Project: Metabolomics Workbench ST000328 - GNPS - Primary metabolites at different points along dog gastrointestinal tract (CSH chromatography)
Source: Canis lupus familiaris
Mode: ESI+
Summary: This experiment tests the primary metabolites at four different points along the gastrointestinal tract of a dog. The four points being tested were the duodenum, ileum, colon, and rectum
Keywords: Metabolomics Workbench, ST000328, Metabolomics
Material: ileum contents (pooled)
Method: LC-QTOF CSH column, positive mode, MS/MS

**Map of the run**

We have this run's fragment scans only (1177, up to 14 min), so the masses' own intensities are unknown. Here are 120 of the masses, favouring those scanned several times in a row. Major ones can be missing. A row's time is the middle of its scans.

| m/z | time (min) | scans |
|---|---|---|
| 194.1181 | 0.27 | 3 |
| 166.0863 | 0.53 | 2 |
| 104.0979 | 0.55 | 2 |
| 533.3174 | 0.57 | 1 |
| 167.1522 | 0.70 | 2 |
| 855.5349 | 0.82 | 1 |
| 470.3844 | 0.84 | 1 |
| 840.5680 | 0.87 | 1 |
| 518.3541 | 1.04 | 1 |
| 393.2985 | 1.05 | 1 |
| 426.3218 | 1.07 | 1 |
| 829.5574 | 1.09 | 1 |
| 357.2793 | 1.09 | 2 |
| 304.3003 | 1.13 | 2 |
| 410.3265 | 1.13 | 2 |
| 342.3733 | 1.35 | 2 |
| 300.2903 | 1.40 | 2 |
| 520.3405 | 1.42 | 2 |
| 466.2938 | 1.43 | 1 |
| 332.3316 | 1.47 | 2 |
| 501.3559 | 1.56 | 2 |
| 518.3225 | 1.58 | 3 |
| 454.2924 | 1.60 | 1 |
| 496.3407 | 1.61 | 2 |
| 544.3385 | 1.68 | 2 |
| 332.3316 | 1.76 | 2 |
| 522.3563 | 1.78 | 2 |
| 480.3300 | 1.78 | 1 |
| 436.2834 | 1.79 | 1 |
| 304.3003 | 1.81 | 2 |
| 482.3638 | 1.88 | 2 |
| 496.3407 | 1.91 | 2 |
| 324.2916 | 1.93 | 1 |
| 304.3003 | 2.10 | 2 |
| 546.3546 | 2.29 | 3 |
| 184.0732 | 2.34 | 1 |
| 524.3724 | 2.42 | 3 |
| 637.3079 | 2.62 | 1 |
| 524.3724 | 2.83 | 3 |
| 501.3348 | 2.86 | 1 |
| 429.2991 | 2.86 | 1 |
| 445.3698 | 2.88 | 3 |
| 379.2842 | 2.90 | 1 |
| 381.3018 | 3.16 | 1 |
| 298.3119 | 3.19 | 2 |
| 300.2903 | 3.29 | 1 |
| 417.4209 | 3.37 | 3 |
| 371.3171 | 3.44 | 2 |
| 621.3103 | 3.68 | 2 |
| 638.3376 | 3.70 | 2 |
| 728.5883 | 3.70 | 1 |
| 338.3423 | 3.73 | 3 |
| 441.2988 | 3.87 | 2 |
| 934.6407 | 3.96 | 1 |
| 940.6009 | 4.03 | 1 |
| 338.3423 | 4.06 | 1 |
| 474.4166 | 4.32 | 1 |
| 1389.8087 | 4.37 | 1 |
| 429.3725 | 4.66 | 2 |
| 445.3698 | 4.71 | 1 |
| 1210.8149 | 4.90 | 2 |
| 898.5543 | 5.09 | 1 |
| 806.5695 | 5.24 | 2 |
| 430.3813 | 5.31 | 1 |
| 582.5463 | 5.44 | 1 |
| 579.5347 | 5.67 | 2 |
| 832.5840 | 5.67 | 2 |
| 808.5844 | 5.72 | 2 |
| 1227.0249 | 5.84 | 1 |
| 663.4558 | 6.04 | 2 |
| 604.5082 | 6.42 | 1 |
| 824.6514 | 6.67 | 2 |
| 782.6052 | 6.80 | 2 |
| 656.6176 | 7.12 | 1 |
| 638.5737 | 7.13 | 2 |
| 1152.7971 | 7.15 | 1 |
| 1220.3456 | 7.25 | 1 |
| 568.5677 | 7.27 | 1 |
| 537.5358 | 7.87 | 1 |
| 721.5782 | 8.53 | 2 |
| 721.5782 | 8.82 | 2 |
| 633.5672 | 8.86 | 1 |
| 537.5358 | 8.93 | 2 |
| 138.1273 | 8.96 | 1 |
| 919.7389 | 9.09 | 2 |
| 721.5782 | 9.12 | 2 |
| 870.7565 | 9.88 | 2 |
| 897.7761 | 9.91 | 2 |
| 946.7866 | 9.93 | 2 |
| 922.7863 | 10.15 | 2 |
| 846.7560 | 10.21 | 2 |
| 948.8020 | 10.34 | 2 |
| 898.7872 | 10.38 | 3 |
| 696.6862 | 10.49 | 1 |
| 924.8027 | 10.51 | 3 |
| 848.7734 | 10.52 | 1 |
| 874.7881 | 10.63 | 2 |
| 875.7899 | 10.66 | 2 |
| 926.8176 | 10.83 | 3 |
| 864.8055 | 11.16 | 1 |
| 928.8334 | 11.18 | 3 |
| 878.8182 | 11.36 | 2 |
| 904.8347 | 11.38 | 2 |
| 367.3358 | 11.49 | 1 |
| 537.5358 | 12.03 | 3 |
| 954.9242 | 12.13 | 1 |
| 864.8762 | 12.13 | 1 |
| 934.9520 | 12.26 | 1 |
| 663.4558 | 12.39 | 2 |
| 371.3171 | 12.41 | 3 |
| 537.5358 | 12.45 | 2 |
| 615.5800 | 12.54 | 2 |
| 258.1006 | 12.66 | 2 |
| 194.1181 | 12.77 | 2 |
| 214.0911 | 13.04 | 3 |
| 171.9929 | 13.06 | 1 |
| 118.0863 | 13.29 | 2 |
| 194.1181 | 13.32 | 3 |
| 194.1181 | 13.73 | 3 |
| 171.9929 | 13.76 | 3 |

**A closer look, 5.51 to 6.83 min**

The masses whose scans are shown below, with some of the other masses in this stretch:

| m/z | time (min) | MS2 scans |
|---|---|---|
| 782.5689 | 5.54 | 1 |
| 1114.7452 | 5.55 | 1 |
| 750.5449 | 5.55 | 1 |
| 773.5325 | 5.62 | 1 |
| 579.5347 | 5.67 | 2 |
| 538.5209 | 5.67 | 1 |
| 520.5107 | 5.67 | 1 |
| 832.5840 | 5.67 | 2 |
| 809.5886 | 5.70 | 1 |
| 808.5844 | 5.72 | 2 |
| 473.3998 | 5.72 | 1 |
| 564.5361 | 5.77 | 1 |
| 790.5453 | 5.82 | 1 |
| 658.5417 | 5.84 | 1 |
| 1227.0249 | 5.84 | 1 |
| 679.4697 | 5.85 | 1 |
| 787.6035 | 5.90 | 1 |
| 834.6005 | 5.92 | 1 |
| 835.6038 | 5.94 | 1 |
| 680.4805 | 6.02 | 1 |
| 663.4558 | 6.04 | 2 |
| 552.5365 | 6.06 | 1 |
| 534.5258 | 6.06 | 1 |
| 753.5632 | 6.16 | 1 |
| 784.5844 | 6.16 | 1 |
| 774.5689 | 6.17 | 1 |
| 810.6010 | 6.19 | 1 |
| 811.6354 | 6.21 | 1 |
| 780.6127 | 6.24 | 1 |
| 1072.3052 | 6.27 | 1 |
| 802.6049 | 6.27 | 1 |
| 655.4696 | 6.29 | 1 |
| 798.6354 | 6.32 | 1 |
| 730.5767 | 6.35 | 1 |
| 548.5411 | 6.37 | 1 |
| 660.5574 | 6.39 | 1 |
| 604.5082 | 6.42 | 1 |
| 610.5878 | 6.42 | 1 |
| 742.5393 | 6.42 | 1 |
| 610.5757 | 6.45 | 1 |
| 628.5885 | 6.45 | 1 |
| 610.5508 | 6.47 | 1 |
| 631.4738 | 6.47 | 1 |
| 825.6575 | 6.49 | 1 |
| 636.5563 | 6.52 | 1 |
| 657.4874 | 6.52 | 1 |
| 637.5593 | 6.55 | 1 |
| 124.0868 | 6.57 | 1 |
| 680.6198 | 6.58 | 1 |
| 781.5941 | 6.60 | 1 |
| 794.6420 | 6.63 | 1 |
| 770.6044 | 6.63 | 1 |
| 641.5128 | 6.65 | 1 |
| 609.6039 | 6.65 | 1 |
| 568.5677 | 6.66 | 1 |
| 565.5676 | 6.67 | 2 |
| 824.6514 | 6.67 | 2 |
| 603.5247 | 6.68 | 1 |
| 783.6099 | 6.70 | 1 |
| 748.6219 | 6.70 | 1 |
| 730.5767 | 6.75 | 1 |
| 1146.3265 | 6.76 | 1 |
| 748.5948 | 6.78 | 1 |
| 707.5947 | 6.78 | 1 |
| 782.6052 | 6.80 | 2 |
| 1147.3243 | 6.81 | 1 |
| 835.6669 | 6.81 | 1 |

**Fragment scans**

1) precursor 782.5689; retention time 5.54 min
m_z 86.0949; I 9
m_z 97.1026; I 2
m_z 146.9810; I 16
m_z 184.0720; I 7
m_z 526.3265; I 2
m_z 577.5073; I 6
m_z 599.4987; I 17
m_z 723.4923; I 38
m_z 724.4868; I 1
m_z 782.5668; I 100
Lipid PC 34:1 (C42H82NO8P, [M+Na]+); chains and positions are not fixed.
Fragment ions:
- 782.5668 C42H82NNaO8P+ precursor
- 723.4923 C39H73NaO8P+ loss of C3H9N
- 526.3265 C26H50NNaO6P+
- 146.9810 C2H5NaO4P+

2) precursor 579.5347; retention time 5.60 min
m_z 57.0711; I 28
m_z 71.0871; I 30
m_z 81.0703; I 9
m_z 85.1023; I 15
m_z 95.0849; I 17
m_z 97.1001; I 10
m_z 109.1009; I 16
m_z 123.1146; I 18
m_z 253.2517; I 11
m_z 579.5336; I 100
Fragments with one fitting formula: 109.1009 C8H13+, 95.0849 C7H11+. Formula: undetermined. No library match.

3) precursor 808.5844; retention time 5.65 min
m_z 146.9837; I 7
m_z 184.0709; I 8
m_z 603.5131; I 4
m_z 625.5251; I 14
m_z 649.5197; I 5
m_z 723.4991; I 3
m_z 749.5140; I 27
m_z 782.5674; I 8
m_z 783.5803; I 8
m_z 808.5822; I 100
Ion formula C44H84NNaO8P+; adduct and structure open.

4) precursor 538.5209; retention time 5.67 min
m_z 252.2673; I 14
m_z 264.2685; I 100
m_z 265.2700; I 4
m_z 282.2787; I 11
Level 3: Cer 18:1;O2/16:0 | C34H67NO3 | [M+H]+.
Fragment ions:
- 282.2787 C18H36NO+
- 264.2685 C18H34N+
- 252.2673 C17H34N+

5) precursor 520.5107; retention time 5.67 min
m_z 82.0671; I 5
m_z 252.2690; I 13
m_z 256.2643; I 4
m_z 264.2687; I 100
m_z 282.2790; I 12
Comes out with scan 4, and the two masses fit one molecule, C34H67NO3, as [M+H]+ there and [M+H-H2O]+ here. ceramide; Cer 18:1;O2/16:0; C34H67NO3; [M+H-H2O]+. Double-bond positions are not determined.
Fragment ions:
- 282.2790 C18H36NO+
- 264.2687 C18H34N+

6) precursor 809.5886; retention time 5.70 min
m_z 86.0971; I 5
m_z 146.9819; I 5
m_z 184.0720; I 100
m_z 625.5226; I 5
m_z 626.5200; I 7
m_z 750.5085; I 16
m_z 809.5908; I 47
Tentative composition C44H84NNaO8P+. What was isolated is the M+1 isotope of that ion.

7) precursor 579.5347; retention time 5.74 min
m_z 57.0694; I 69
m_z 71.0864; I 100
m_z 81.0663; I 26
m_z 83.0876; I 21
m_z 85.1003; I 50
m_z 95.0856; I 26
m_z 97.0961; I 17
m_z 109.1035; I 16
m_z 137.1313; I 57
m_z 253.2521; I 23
Fragments with one fitting formula: 137.1313 C10H17+, 95.0856 C7H11+, 85.1003 C6H13+, 57.0694 C4H9+. Formula: undetermined. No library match.

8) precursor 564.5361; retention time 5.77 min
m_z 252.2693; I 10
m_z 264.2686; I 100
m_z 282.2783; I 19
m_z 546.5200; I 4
Lipid: Cer 18:1;O2/18:1 (C36H69NO3, [M+H]+).
Fragment ions:
- 546.5200 C36H68NO2+ loss of H2O
- 282.2783 C18H36NO+
- 264.2686 C18H34N+

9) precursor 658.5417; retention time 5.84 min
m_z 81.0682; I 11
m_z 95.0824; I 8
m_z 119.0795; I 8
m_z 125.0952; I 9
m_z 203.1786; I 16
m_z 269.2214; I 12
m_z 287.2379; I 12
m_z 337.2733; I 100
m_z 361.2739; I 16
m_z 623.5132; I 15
Tentative composition C41H72NO5+.
Fragment ions:
- 361.2739 C23H37O3+
- 337.2733 C21H37O3+
- 203.1786 C15H23+
- 125.0952 C8H13O+

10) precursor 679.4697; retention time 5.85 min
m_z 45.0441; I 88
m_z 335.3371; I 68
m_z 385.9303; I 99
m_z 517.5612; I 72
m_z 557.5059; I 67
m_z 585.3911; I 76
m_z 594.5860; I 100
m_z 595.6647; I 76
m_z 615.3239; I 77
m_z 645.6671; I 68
Tentative composition C41H68KO5+. Another ion of the same compound would help confirm this. Much of the strong signal is not assigned to this ion.

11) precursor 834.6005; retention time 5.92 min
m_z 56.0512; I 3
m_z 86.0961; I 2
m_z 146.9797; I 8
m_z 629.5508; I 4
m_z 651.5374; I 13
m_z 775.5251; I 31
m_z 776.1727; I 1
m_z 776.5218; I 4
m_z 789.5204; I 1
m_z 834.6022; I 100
Fragments with one fitting formula: 86.0961 C5H12N+. Formula: undetermined. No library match. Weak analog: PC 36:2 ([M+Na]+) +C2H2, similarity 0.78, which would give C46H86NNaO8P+.

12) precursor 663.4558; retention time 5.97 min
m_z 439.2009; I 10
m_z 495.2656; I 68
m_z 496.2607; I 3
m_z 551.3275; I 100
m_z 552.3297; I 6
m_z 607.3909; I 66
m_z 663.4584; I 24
Putatively Tris(2,4-di-tert-butylphenyl)phosphate (C42H63O4P, [M+H]+): CC(C)(C)c1ccc(OP(=O)(Oc2ccc(C(C)(C)C)cc2C(C)(C)C)Oc2ccc(C(C)(C)C)cc2C(C)(C)C)c(C(C)(C)C)c1 Isomers are not excluded.
Fragment ions:
- 663.4584 C42H64O4P+ precursor
- 607.3909 C38H56O4P+ loss of C4H8
- 551.3275 C34H48O4P+
- 495.2656 C30H40O4P+
- 439.2009 C26H32O4P+

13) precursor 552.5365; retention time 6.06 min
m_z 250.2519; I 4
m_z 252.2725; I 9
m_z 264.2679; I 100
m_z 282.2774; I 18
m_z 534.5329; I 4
Level 3: Cer 18:1;O2/17:0 | C35H69NO3 | [M+H]+.
Fragment ions:
- 282.2774 C18H36NO+
- 264.2679 C18H34N+
- 250.2519 C17H32N+

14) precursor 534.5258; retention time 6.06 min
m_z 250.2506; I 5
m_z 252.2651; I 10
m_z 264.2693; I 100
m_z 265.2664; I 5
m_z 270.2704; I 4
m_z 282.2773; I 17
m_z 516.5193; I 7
Appears at about the same time as scan 13, and the two masses fit one molecule, C35H69NO3, as [M+H]+ there and [M+H-H2O]+ here. Lipid: Cer 18:1;O2/17:0 (C35H69NO3, [M+H-H2O]+).
Fragment ions:
- 282.2773 C18H36NO+

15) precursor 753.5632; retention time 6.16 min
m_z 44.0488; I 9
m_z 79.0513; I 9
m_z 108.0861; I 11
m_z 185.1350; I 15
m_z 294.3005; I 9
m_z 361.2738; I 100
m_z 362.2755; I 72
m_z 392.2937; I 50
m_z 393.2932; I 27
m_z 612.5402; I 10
Mass differences fit C2H8NO4P to 612.5402. Fragments with one fitting formula: 44.0488 C2H6N+. Formula: undetermined. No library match.

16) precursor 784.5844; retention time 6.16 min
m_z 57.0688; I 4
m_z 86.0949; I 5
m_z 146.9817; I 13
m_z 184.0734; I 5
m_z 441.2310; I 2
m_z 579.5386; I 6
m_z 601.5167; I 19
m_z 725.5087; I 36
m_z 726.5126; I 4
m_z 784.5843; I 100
Tentative composition C42H84NNaO8P+. Likely class: Glycerophospholipids.
Fragment ions:
- 784.5843 C42H84NNaO8P+ precursor
- 725.5087 C39H75NaO8P+ loss of C3H9N
- 146.9817 C2H5NaO4P+
- 57.0688 C4H9+

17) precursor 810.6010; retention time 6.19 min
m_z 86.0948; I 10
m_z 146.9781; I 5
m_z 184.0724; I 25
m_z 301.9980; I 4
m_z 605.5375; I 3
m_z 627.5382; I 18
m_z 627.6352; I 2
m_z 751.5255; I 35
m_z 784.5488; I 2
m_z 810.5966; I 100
A weak lead: PC 38:4, C46H84NO8P, [M+H]+. A better scan would help confirm this.
Fragment ions:
- 810.5966 C46H85NO8P+ precursor
- 751.5255 C43H76O8P+ loss of C3H9N
- 184.0724 C5H15NO4P+

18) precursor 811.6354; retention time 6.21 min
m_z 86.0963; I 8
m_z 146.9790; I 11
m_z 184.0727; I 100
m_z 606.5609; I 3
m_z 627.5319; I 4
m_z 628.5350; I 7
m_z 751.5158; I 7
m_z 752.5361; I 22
A weak lead: SM 41:4;O3, C46H87N2O7P, [M+H]+.
Fragment ions:
- 184.0727 C5H15NO4P+
- 86.0963 C5H12N+

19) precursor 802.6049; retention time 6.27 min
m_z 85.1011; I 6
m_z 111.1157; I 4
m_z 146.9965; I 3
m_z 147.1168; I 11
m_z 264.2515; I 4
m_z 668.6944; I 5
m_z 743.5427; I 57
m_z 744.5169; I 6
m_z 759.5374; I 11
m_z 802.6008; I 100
Fragments with one fitting formula: 147.1168 C11H15+, 111.1157 C8H15+, 85.1011 C6H13+. Formula: undetermined. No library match.

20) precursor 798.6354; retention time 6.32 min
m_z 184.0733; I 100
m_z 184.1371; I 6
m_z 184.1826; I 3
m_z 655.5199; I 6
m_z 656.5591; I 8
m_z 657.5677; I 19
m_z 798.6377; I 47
Level 3: PC O-38:3 | C46H88NO7P | [M+H]+.
Fragment ions:
- 798.6377 C46H89NO7P+ precursor
- 657.5677 C42H75NO4+•
- 184.0733 C5H15NO4P+

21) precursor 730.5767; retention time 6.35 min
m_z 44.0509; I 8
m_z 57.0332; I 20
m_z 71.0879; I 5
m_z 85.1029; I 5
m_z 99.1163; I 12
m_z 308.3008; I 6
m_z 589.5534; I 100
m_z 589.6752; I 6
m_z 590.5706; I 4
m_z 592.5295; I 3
Ion formula C41H81NO7P+; adduct and structure open.
Fragment ions:
- 589.5534 C39H73O3+
- 99.1163 C7H15+
- 57.0332 C3H5O+

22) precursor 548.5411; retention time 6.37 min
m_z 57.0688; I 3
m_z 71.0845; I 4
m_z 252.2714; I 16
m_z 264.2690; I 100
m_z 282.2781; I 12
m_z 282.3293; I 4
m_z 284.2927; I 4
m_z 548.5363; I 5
Ion formula C36H70NO2+; adduct and structure open. A better scan would help confirm this.

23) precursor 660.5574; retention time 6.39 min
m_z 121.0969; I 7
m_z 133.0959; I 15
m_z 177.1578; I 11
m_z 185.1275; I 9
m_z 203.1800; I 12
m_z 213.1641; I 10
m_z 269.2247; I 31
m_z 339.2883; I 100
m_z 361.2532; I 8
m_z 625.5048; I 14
Likely formula C41H70O5 ([M+NH4]+, ion C41H74NO5+).
Fragment ions:
- 339.2883 C21H39O3+
- 269.2247 C20H29+

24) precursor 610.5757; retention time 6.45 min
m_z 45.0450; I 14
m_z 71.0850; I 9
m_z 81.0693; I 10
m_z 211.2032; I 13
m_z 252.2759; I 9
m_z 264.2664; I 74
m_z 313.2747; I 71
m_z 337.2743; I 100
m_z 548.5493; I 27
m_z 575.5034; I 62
Tentative composition C38H76NO4+. Another ion of the same compound would help confirm this. Much of the strong signal is not assigned to this ion.

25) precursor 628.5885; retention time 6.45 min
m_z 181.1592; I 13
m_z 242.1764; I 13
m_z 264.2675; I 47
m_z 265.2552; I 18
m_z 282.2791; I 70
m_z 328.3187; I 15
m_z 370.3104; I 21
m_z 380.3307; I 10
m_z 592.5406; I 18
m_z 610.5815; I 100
Tentative composition C38H78NO5+.

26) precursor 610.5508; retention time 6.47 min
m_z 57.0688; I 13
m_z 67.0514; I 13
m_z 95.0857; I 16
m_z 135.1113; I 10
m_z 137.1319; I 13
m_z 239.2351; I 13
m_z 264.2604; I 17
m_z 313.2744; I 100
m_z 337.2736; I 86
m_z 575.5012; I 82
Fragments with one fitting formula: 137.1319 C10H17+, 95.0857 C7H11+. Formula: undetermined. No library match.

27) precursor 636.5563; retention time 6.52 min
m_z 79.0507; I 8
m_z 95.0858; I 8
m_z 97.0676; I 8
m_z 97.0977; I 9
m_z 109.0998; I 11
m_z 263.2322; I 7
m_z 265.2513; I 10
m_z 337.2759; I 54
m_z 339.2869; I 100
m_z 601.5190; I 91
Ion formula C39H74NO5+; adduct and structure open.
Fragment ions:
- 601.5190 C39H69O4+ loss of H2O + NH3
- 339.2869 C21H39O3+
- 337.2759 C24H35N+•
- 265.2513 C18H33O+
- 109.0998 C8H13+
- 95.0858 C7H11+

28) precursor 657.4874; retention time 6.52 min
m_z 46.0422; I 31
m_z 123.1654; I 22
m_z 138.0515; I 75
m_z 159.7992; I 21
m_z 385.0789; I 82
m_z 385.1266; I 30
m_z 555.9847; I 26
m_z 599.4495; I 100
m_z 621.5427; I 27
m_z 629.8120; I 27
Ion formula C39H70KO5+; adduct and structure open. Another ion of the same compound would help confirm this. Much of the strong signal is not assigned to this ion.

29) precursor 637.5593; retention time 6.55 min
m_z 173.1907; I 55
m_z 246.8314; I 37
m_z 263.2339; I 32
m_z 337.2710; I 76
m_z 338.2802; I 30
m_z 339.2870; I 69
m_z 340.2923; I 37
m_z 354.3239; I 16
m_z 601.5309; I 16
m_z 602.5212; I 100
Tentative composition C39H74NO5+. What was isolated is the M+1 isotope of that ion.

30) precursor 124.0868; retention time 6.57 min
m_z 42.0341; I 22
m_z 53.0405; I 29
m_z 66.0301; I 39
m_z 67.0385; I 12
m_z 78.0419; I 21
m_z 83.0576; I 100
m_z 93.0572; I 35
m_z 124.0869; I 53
Tentative composition C6H10N3+. Much of the strong signal is not assigned to this ion.

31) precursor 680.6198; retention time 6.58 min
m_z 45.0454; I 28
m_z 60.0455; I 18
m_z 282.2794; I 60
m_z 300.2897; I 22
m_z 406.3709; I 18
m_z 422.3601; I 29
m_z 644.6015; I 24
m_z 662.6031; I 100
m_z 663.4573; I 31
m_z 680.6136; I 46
Likely formula C42H81NO5 ([M+H]+, ion C42H82NO5+).
Fragment ions:
- 680.6136 C42H82NO5+ precursor
- 662.6031 C42H80NO4+ loss of H2O
- 422.3601 C26H48NO3+
- 300.2897 C18H38NO2+
- 282.2794 C18H36NO+

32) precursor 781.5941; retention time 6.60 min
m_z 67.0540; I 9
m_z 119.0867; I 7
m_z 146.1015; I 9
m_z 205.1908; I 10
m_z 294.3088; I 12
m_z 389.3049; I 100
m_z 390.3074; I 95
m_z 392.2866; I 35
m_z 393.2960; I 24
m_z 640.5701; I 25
Tentative composition C45H83NO7P+. What was isolated is the M+1 isotope of that ion.

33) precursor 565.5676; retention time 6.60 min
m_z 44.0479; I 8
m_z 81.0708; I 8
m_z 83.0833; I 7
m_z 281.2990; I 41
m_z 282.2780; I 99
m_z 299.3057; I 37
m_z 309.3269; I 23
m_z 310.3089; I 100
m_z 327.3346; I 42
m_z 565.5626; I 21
Tentative composition C36H73N2O2+. This spectrum alone may not be enough to confirm it.
Structure candidates for C36H72N2O2 [M+H]+, most likely first:
- N-[2-(hexadecanoylamino)ethyl]octadecanamide, CCCCCCCCCCCCCCCCCC(=O)NCCNC(=O)CCCCCCCCCCCCCCC 11%
- CCCCCCCCCCCCCCCC(=O)NCCN(CC)C(=O)CCCCCCCCCCCCCCC (in silico) 5%
- other 84%
Fragment ions:
- 565.5626 C36H73N2O2+ precursor
- 327.3346 C20H43N2O+
- 310.3089 C20H40NO+
- 299.3057 C18H39N2O+
- 282.2780 C18H36NO+

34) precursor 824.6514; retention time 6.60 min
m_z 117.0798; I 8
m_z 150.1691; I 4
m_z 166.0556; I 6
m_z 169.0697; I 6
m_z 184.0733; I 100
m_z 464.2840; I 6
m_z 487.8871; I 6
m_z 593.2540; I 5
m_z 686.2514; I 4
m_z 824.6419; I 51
Lipid: PC O-40:4 (C48H90NO7P, [M+H]+).
Fragment ions:
- 824.6419 C48H91NO7P+ precursor
- 184.0733 C5H15NO4P+

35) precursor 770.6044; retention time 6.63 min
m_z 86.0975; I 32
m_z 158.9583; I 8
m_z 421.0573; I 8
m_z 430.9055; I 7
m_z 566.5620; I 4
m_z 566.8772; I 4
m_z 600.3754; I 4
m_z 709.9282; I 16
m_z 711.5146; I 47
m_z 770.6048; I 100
Tentative composition C42H86NNaO7P+. Another ion of the same compound would help confirm this.

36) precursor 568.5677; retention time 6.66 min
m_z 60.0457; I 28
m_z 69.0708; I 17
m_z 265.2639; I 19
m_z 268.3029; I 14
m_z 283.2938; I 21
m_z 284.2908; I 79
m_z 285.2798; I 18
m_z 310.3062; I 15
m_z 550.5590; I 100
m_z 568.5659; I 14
Ion formula C36H74NO3+; adduct and structure open.

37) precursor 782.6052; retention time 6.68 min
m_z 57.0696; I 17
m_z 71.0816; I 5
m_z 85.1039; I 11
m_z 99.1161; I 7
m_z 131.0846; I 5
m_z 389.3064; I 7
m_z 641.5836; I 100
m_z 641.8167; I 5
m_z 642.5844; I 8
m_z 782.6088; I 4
Tentative composition C45H85NO7P+. A better scan would help confirm this.
Fragment ions:
- 782.6088 C45H85NO7P+ precursor
- 641.5836 C43H77O3+
- 131.0846 C10H11+
- 99.1161 C7H15+
- 57.0696 C4H9+

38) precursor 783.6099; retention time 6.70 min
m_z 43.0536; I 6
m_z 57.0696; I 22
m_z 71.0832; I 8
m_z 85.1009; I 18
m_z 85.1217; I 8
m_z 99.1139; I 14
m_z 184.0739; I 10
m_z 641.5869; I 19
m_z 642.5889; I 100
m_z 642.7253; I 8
Tentative composition C45H85NO7P+. What was isolated is the M+1 isotope of that ion.

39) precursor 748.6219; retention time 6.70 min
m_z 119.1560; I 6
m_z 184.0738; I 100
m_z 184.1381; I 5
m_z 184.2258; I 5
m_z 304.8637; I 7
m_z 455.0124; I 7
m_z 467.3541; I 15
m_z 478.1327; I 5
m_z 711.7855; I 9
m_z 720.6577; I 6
Lipid: PC O-34:0 (C42H86NO7P, [M+H]+). Sum composition; the individual chains are not resolved.

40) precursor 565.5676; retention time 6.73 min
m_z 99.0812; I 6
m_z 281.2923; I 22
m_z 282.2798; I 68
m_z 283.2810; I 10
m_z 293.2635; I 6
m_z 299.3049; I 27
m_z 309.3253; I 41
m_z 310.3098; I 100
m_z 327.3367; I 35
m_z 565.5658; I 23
Tentative composition C36H73N2O2+. This spectrum alone may not be enough to confirm it.
Structure candidates for C36H72N2O2 [M+H]+, most likely first:
- N-[2-(hexadecanoylamino)ethyl]octadecanamide, CCCCCCCCCCCCCCCCCC(=O)NCCNC(=O)CCCCCCCCCCCCCCC 11%
- CCCCCCCCCCCCCCCC(=O)NCCN(CC)C(=O)CCCCCCCCCCCCCCC (in silico) 5%
- other 84%
Fragment ions:
- 565.5658 C36H73N2O2+ precursor
- 327.3367 C20H43N2O+
- 310.3098 C20H40NO+
- 309.3253 C20H41N2+
- 299.3049 C18H39N2O+

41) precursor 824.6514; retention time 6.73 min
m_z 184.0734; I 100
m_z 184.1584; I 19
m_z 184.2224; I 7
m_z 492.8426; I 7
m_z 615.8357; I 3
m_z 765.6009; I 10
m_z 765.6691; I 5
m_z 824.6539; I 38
[M+H]+ of PC O-40:4, C48H90NO7P (rule-based lipid annotation). Sum composition; the individual chains are not resolved.
Fragment ions:
- 824.6539 C48H91NO7P+ precursor
- 184.0734 C5H15NO4P+

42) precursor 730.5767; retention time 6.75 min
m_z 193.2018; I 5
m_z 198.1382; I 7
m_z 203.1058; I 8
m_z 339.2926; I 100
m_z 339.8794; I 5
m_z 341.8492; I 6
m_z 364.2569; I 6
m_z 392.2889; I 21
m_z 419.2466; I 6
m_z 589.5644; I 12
Ion formula C41H81NO7P+; adduct and structure open.

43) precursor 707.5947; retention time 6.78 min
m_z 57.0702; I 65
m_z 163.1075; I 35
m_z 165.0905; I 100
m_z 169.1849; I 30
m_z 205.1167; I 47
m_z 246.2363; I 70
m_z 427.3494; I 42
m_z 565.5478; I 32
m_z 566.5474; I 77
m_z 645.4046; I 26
Fragments with one fitting formula: 163.1075 C6H15N2O3+, 57.0702 C4H9+. Formula: undetermined. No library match.

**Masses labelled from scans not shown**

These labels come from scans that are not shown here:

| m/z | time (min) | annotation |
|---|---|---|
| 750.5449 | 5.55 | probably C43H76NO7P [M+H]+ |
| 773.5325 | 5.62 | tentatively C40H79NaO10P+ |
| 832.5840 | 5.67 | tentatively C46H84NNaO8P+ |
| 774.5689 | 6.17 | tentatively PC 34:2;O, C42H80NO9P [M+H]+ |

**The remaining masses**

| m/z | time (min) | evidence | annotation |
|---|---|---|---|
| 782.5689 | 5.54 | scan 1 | PC 34:1, C42H82NO8P [M+Na]+ |
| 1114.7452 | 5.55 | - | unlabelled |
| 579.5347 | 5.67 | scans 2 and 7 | unlabelled |
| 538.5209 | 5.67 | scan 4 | Cer 18:1;O2/16:0, C34H67NO3 [M+H]+ |
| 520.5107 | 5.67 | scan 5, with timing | probably [M+H-H2O]+ of the molecule that gives 538.5209 (Cer 18:1;O2/16:0) |
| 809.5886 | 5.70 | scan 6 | perhaps an isotope peak of C44H84NNaO8P+ |
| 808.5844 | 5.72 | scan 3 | probably C44H84NNaO8P+ |
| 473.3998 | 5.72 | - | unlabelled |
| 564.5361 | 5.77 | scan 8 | Cer 18:1;O2/18:1, C36H69NO3 [M+H]+ |
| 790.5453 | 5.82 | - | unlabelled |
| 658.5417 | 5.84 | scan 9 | tentatively C41H72NO5+ |
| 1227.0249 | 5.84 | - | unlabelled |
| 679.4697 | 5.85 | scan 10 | tentatively C41H68KO5+ (the spectrum may be mixed) |
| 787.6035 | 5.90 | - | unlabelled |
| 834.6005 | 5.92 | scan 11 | unlabelled |
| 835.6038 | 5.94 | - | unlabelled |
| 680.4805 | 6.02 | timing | probably [M+NH4]+ of the molecule that gives 663.4558 (putatively Tris(2,4-di-tert-butylphenyl)phosphate), usually a lab contaminant |
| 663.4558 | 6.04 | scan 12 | putatively Tris(2,4-di-tert-butylphenyl)phosphate, C42H63O4P [M+H]+, usually a lab contaminant |
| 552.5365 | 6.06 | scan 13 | Cer 18:1;O2/17:0, C35H69NO3 [M+H]+ |
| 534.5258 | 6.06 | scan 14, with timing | probably [M+H-H2O]+ of the molecule that gives 552.5365 (Cer 18:1;O2/17:0) |
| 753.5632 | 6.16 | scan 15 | unlabelled |
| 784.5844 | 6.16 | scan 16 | tentatively C42H84NNaO8P+ |
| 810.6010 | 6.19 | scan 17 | tentatively PC 38:4, C46H84NO8P [M+H]+ |
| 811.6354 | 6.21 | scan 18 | tentatively SM 41:4;O3, C46H87N2O7P [M+H]+ |
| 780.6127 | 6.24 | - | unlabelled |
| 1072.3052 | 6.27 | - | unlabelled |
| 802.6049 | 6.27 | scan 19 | unlabelled |
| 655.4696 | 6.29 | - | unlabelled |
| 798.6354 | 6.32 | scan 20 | PC O-38:3, C46H88NO7P [M+H]+ |
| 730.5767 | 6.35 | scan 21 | C41H81NO7P+ |
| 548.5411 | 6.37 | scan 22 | probably C36H70NO2+ |
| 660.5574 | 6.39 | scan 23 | probably C41H70O5 [M+NH4]+ |
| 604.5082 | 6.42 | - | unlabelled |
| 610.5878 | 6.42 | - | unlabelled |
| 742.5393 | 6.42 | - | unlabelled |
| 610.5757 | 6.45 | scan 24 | tentatively C38H76NO4+ (the spectrum may be mixed) |
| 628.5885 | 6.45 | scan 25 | tentatively C38H78NO5+ |
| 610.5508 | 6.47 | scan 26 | unlabelled |
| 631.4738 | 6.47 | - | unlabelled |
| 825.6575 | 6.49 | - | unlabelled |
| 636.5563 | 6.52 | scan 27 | C39H74NO5+ |
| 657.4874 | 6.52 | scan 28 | probably C39H70KO5+ (the spectrum may be mixed) |
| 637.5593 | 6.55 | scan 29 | perhaps an isotope peak of C39H74NO5+ |
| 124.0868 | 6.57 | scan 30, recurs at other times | tentatively C6H10N3+ (the spectrum may be mixed) (perhaps background, or a peak's tail) |
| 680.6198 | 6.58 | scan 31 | probably C42H81NO5 [M+H]+ |
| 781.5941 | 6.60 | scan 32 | perhaps an isotope peak of C45H83NO7P+ |
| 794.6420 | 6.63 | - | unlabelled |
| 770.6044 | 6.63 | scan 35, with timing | probably [M+Na]+ of the molecule that gives 748.6219 (PC O-34:0) |
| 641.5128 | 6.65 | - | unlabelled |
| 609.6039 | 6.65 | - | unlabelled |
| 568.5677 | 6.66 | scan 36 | probably C36H74NO3+ |
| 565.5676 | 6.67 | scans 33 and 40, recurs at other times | tentatively C36H73N2O2+ (perhaps background, or a peak's tail) |
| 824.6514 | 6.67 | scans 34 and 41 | PC O-40:4, C48H90NO7P [M+H]+ |
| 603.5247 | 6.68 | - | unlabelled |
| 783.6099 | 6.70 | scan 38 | perhaps an isotope peak of C45H85NO7P+ |
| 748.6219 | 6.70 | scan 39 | PC O-34:0, C42H86NO7P [M+H]+ |
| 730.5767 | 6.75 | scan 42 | probably C41H81NO7P+ |
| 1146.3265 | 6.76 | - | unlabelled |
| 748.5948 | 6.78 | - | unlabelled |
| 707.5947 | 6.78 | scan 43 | unlabelled |
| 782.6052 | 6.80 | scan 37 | tentatively C45H85NO7P+ |
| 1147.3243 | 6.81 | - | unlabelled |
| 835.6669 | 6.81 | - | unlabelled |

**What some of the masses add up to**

- At 5.67 min, 2 masses probably come from one molecule, Cer 18:1;O2/16:0 (C34H67NO3): 538.5209 [M+H]+ and 520.5107 [M+H-H2O]+.
- At 6.04 min, 2 masses probably come from one molecule, putatively Tris(2,4-di-tert-butylphenyl)phosphate (C42H63O4P), usually a lab contaminant: 663.4558 [M+H]+ and 680.4805 [M+NH4]+.
- At 6.06 min, 2 masses probably come from one molecule, Cer 18:1;O2/17:0 (C35H69NO3): 552.5365 [M+H]+ and 534.5258 [M+H-H2O]+.
- At 6.70 min, 2 masses probably come from one molecule, PC O-34:0 (C42H86NO7P): 748.6219 [M+H]+ and 770.6044 [M+Na]+.